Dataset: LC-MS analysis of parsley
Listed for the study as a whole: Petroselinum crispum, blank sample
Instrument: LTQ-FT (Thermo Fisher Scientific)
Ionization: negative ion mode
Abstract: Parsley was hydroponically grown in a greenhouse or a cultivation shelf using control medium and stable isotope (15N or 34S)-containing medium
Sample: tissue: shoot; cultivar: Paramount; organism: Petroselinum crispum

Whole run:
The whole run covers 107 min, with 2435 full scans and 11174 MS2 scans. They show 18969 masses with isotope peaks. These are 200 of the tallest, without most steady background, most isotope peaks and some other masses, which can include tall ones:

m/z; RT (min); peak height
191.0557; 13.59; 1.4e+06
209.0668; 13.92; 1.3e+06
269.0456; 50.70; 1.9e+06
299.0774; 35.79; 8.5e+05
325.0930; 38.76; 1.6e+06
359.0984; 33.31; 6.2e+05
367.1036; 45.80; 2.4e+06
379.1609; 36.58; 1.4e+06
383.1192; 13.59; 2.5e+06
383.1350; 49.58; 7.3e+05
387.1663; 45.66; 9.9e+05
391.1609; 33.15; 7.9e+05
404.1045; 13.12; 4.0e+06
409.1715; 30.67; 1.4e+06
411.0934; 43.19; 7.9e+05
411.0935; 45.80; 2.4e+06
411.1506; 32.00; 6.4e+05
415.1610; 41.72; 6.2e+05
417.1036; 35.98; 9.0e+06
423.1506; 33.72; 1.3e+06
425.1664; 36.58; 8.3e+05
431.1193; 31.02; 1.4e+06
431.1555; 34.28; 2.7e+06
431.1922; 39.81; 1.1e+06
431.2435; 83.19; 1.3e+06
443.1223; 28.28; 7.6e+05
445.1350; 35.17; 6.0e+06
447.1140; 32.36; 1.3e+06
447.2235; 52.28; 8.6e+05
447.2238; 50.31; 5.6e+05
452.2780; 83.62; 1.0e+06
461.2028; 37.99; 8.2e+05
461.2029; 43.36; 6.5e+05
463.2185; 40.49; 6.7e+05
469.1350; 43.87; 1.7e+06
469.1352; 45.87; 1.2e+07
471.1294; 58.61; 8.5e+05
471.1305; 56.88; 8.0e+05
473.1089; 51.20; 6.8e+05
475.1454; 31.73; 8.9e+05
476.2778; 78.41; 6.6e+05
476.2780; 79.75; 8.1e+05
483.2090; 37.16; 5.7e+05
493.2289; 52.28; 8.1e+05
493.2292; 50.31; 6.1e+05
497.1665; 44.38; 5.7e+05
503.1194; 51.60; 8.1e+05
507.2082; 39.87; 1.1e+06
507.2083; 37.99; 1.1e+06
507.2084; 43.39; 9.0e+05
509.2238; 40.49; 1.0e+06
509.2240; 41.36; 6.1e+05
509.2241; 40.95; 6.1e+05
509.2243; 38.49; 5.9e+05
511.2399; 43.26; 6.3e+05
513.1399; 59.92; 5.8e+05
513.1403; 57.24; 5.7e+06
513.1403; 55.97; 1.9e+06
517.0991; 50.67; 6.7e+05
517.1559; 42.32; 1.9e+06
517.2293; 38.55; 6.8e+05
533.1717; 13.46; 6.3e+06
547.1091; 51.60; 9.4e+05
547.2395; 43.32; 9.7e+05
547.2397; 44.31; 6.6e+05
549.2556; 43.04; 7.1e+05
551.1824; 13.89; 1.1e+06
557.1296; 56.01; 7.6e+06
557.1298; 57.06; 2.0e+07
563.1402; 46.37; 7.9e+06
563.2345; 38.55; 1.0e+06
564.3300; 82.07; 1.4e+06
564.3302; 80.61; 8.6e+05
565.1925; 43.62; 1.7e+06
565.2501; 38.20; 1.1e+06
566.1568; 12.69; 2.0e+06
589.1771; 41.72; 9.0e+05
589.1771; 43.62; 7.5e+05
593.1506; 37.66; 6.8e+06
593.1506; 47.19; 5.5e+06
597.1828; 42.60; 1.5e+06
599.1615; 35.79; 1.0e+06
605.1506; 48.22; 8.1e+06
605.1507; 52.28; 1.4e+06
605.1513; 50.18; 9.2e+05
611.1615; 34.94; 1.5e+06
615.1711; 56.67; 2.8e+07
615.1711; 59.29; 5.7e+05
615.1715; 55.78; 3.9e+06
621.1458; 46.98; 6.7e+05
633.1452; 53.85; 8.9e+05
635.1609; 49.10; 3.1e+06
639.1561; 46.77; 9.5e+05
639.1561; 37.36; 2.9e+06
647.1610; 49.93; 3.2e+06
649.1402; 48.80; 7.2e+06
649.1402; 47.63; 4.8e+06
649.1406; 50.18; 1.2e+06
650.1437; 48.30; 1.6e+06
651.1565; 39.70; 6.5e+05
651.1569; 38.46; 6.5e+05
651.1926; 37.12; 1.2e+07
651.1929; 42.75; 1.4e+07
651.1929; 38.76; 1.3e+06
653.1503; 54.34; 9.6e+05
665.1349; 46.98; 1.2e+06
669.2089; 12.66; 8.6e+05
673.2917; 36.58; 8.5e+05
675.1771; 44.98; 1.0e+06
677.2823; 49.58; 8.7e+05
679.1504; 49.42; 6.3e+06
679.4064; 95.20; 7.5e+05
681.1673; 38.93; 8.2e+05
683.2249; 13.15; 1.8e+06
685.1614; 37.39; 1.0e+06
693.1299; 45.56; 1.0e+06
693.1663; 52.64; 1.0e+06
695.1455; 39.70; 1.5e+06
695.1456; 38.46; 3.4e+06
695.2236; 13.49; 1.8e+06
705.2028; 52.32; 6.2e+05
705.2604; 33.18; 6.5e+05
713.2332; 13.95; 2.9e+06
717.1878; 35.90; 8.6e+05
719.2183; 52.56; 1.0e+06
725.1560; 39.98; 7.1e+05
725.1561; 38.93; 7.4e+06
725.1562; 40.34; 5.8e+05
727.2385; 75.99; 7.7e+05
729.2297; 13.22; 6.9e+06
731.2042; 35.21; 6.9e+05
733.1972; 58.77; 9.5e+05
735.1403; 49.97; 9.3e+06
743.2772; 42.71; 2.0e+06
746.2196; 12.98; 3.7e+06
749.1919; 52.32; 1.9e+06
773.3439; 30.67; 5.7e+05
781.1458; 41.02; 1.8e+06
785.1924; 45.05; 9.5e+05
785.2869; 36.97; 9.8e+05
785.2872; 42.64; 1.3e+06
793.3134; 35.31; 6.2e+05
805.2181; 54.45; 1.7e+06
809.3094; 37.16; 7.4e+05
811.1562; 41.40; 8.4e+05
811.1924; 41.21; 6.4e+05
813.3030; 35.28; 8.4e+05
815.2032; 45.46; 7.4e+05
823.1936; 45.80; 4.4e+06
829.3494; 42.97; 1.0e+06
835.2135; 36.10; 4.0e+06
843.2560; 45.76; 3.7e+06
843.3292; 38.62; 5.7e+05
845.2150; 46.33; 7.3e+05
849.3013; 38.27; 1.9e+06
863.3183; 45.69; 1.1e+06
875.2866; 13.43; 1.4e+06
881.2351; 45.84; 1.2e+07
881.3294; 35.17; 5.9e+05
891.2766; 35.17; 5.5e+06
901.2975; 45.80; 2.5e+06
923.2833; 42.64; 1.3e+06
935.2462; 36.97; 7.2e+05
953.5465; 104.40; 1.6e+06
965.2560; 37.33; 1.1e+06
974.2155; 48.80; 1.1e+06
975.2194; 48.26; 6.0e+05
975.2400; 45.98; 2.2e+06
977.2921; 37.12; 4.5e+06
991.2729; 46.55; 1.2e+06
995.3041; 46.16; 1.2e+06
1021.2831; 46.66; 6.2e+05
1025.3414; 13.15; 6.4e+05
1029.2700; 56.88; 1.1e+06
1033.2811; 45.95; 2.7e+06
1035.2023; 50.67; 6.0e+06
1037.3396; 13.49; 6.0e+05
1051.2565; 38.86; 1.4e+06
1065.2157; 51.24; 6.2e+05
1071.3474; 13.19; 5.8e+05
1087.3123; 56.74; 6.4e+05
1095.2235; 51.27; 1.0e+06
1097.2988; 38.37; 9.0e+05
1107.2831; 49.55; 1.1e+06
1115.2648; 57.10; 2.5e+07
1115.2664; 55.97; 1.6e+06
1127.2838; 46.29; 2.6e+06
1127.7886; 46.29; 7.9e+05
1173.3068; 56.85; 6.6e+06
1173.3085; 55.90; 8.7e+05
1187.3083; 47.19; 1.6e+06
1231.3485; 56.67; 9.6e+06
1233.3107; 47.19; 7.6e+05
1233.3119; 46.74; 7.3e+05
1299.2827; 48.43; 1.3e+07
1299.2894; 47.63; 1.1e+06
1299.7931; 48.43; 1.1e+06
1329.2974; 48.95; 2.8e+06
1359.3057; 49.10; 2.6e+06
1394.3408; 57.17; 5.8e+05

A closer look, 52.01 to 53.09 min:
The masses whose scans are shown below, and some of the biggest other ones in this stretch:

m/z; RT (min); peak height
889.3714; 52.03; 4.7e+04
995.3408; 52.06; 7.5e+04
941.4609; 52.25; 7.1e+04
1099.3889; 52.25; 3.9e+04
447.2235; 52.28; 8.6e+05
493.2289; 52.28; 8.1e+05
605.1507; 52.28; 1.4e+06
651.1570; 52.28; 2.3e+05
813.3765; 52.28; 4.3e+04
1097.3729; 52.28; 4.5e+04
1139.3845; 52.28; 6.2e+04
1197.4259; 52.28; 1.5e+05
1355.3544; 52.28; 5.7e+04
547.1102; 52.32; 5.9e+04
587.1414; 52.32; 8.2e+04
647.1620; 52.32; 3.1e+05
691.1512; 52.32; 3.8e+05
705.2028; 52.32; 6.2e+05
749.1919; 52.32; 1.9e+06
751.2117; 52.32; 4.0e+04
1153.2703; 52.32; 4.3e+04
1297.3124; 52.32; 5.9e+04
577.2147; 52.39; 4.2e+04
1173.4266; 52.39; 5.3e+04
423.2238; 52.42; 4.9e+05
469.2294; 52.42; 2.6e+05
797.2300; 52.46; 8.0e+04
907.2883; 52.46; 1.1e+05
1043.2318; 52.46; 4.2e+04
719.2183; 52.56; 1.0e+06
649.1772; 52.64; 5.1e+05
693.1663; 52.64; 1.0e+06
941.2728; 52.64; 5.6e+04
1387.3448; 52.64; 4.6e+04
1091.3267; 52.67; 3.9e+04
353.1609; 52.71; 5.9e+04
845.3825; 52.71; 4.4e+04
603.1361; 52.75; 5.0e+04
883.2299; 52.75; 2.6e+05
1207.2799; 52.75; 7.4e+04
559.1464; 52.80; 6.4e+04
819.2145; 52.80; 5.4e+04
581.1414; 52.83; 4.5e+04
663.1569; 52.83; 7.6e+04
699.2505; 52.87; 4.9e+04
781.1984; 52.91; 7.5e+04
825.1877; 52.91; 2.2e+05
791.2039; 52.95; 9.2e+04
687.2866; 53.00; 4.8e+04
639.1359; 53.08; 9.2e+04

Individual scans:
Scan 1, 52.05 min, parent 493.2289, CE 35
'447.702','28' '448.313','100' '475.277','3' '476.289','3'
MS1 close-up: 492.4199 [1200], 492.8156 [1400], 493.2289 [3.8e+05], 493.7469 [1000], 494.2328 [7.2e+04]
Tentative composition C22H37O12-. A better scan would help confirm this. Much of the strong signal is not assigned to this ion.

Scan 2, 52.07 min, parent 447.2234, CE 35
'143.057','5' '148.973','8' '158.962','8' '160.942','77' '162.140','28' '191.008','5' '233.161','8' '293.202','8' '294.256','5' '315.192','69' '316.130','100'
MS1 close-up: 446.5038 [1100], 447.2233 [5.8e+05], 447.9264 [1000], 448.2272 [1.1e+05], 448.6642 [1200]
The ion is C21H35O10-. A better scan would help confirm this. Much of the strong signal is not assigned to this ion.

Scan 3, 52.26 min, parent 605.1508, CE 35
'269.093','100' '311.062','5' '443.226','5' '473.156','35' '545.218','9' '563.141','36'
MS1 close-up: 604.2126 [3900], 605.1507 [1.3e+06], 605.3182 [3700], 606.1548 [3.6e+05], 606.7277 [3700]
The ion is C28H29O15-. A better scan would help confirm this. Much of the strong signal is not assigned to this ion.

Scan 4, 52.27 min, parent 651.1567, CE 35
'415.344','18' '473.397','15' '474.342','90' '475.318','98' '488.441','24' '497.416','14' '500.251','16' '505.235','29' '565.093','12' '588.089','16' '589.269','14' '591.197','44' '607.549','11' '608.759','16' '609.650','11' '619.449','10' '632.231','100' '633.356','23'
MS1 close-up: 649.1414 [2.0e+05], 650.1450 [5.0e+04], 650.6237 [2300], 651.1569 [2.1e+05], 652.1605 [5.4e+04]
The ion is C29H31O17-. This ion alone may not settle the call. Much of the strong signal is not assigned to this ion.

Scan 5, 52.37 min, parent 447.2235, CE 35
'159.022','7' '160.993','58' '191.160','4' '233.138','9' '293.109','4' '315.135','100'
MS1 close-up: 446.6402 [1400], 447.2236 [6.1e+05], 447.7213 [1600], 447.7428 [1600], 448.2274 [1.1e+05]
The ion is C21H35O10-. A better scan would help confirm this. Much of the strong signal is not assigned to this ion.

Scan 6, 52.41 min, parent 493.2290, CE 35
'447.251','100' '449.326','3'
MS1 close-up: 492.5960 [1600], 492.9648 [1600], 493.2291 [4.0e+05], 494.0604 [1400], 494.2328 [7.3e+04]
Tentative composition C22H37O12-. A better scan would help confirm this. Much of the strong signal is not assigned to this ion.

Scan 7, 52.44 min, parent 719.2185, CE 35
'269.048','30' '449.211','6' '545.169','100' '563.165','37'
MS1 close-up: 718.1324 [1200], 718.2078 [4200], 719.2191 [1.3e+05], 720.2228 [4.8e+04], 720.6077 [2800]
Tentative composition C34H39O17-. A better scan would help confirm this.

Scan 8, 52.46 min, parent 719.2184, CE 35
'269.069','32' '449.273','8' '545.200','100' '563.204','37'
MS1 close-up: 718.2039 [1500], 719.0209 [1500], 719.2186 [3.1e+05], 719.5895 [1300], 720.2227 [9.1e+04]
Tentative composition C34H39O17-. A better scan would help confirm this.

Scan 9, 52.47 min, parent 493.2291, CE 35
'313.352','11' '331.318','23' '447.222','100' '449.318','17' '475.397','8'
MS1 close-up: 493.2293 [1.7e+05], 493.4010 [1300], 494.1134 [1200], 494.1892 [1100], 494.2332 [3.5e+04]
Tentative composition C22H37O12-. Confidence 0.81.
Peak formulas, by exact mass:
  447.222: C21H35O10- (loss of CH2O2)

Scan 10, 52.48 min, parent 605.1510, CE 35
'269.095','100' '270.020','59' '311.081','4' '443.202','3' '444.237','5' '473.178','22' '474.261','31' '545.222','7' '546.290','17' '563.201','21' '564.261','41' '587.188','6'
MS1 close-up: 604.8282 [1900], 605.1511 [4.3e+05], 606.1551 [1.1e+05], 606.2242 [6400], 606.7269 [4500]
Tentative composition C28H29O15-. This ion alone may not settle the call.

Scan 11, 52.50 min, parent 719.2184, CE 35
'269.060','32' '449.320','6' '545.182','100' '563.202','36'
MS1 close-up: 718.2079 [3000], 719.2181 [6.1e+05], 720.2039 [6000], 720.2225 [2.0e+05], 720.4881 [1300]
Tentative composition C34H39O17-. A better scan would help confirm this. Confidence 0.79.
Peak formulas, by exact mass:
  545.182: C31H29O9-

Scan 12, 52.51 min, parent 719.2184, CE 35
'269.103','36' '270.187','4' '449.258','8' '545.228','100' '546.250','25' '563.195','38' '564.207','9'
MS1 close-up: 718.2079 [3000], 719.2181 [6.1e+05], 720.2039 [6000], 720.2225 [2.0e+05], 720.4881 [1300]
Tentative composition C34H39O17-. A better scan would help confirm this.

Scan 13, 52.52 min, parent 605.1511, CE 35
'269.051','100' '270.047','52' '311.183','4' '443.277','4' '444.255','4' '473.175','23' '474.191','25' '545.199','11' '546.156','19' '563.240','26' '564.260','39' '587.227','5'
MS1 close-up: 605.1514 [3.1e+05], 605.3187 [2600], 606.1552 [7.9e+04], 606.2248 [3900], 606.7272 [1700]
Ion C28H29O15-, likely [M-H]- of C28H30O15; structure open. A better scan would help confirm this. Confidence 0.93.
Possible structures for C28H30O15 [M-H]- (probability):
  6''-Acetylapiin, CC(=O)OCC1OC(Oc2cc(O)c3c(=O)cc(-c4ccc(O)cc4)oc3c2)C(OC2OCC(O)(CO)C2O)C(O)C1O: 0.14
  something else: 0.86
Peak formulas, by exact mass:
  269.051: C8H13O10-

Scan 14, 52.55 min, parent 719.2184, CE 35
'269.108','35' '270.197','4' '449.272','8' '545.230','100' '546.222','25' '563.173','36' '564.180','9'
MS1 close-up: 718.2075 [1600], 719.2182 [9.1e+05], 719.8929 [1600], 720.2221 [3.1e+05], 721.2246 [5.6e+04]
Tentative composition C34H39O17-. A better scan would help confirm this. Much of the strong signal is not assigned to this ion.

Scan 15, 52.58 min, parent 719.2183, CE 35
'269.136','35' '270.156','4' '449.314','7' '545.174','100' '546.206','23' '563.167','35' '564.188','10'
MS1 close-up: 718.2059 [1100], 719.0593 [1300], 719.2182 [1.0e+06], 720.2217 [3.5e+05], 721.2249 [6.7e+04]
Tentative composition C34H39O17-. A better scan would help confirm this.

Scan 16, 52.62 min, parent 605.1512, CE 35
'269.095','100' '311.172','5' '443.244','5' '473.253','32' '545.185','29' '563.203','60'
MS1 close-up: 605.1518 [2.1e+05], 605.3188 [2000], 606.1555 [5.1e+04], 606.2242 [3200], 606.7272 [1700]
The ion is C28H29O15-. A better scan would help confirm this. Much of the strong signal is not assigned to this ion.

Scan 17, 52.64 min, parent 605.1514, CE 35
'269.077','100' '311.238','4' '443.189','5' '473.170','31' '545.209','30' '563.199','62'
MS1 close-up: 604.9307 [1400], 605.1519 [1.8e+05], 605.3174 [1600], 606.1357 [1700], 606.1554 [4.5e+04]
The ion is C28H29O15-. A better scan would help confirm this. Much of the strong signal is not assigned to this ion.

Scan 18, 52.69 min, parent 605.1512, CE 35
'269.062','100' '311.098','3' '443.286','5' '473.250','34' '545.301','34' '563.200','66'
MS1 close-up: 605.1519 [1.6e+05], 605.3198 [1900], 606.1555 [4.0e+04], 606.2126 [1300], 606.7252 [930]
Tentative composition C28H29O15-. This ion alone may not settle the call. Much of the strong signal is not assigned to this ion.

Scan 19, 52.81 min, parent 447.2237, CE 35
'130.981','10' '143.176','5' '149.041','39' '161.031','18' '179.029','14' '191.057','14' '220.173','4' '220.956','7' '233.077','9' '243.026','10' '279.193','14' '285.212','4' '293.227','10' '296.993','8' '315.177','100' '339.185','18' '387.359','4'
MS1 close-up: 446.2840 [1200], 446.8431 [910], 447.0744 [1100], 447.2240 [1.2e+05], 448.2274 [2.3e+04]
The ion is C21H35O10-. A better scan would help confirm this. Much of the strong signal is not assigned to this ion.

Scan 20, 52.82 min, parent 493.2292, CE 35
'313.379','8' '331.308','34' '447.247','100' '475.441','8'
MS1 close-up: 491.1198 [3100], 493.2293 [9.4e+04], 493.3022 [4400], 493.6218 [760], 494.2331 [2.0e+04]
Tentative composition C22H37O12-. A better scan would help confirm this. Much of the strong signal is not assigned to this ion.

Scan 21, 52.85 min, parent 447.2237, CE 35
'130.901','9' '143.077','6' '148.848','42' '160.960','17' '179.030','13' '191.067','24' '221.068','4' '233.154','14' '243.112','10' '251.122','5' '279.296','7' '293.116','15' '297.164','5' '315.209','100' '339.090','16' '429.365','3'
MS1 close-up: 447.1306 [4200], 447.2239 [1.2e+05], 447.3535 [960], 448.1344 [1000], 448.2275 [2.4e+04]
The ion is C21H35O10-. A better scan would help confirm this. Much of the strong signal is not assigned to this ion.

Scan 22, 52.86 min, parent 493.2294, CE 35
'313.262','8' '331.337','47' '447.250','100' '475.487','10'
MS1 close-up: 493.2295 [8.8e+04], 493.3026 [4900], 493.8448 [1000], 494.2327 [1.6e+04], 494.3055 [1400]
Tentative composition C22H37O12-. A better scan would help confirm this. Much of the strong signal is not assigned to this ion.

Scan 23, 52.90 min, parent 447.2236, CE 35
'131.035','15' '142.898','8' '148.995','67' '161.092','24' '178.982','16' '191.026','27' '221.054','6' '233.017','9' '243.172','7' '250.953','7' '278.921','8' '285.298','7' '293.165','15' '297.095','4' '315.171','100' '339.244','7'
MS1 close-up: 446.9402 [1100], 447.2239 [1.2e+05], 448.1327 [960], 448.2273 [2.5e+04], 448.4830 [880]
The ion is C21H35O10-. A better scan would help confirm this. Much of the strong signal is not assigned to this ion.

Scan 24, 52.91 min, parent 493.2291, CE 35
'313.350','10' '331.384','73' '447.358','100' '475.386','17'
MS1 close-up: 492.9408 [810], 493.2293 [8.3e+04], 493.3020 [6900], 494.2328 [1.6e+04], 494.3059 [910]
Tentative composition C22H37O12-. A better scan would help confirm this. Much of the strong signal is not assigned to this ion.

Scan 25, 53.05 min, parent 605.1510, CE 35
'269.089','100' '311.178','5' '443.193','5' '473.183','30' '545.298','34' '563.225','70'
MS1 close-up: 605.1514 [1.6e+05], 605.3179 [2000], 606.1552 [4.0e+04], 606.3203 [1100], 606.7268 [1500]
Ion C28H29O15-, likely [M-H]- of C28H30O15; structure open. A better scan would help confirm this. Confidence 0.93.
Possible structures for C28H30O15 [M-H]- (probability):
  6''-Acetylapiin, CC(=O)OCC1OC(Oc2cc(O)c3c(=O)cc(-c4ccc(O)cc4)oc3c2)C(OC2OCC(O)(CO)C2O)C(O)C1O: 0.14
  something else: 0.86
Peak formulas, by exact mass:
  269.089: C9H17O9-
  473.183: C25H29O9-

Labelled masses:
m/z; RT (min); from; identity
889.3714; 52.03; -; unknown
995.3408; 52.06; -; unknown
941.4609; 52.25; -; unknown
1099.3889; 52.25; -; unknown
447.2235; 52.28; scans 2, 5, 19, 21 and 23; probably C21H35O10- (the spectrum may be mixed)
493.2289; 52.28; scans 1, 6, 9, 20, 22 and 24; tentatively C22H37O12- (the spectrum may be mixed)
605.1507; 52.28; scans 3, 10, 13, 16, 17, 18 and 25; probably C28H30O15 [M-H]-
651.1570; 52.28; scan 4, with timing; probably [M+HCOO]- of the molecule that gives 605.1507 (C28H30O15)
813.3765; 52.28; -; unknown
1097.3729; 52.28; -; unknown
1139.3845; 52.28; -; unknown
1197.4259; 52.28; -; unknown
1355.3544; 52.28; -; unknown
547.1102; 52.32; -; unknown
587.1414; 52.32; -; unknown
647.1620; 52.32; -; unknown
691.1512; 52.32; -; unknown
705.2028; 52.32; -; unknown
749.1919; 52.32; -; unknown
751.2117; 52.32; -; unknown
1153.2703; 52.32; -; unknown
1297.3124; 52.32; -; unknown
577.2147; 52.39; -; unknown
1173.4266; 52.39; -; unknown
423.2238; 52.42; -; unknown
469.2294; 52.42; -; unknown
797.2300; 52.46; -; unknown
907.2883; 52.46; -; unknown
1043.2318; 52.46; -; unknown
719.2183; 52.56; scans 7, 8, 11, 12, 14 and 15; tentatively C34H39O17-
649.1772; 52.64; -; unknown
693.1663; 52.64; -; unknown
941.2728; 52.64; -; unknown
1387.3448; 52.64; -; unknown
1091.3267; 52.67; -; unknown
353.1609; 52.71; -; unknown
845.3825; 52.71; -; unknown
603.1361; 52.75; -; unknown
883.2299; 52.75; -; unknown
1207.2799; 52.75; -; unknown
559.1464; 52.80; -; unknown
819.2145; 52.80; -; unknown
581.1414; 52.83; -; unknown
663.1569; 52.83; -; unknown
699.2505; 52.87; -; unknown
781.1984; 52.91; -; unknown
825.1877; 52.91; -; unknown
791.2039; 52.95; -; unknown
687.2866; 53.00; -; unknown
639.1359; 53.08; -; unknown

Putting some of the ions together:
- At 52.28 min, 2 masses probably come from one molecule, C28H30O15: 605.1507 [M-H]- and 651.1570 [M+HCOO]-.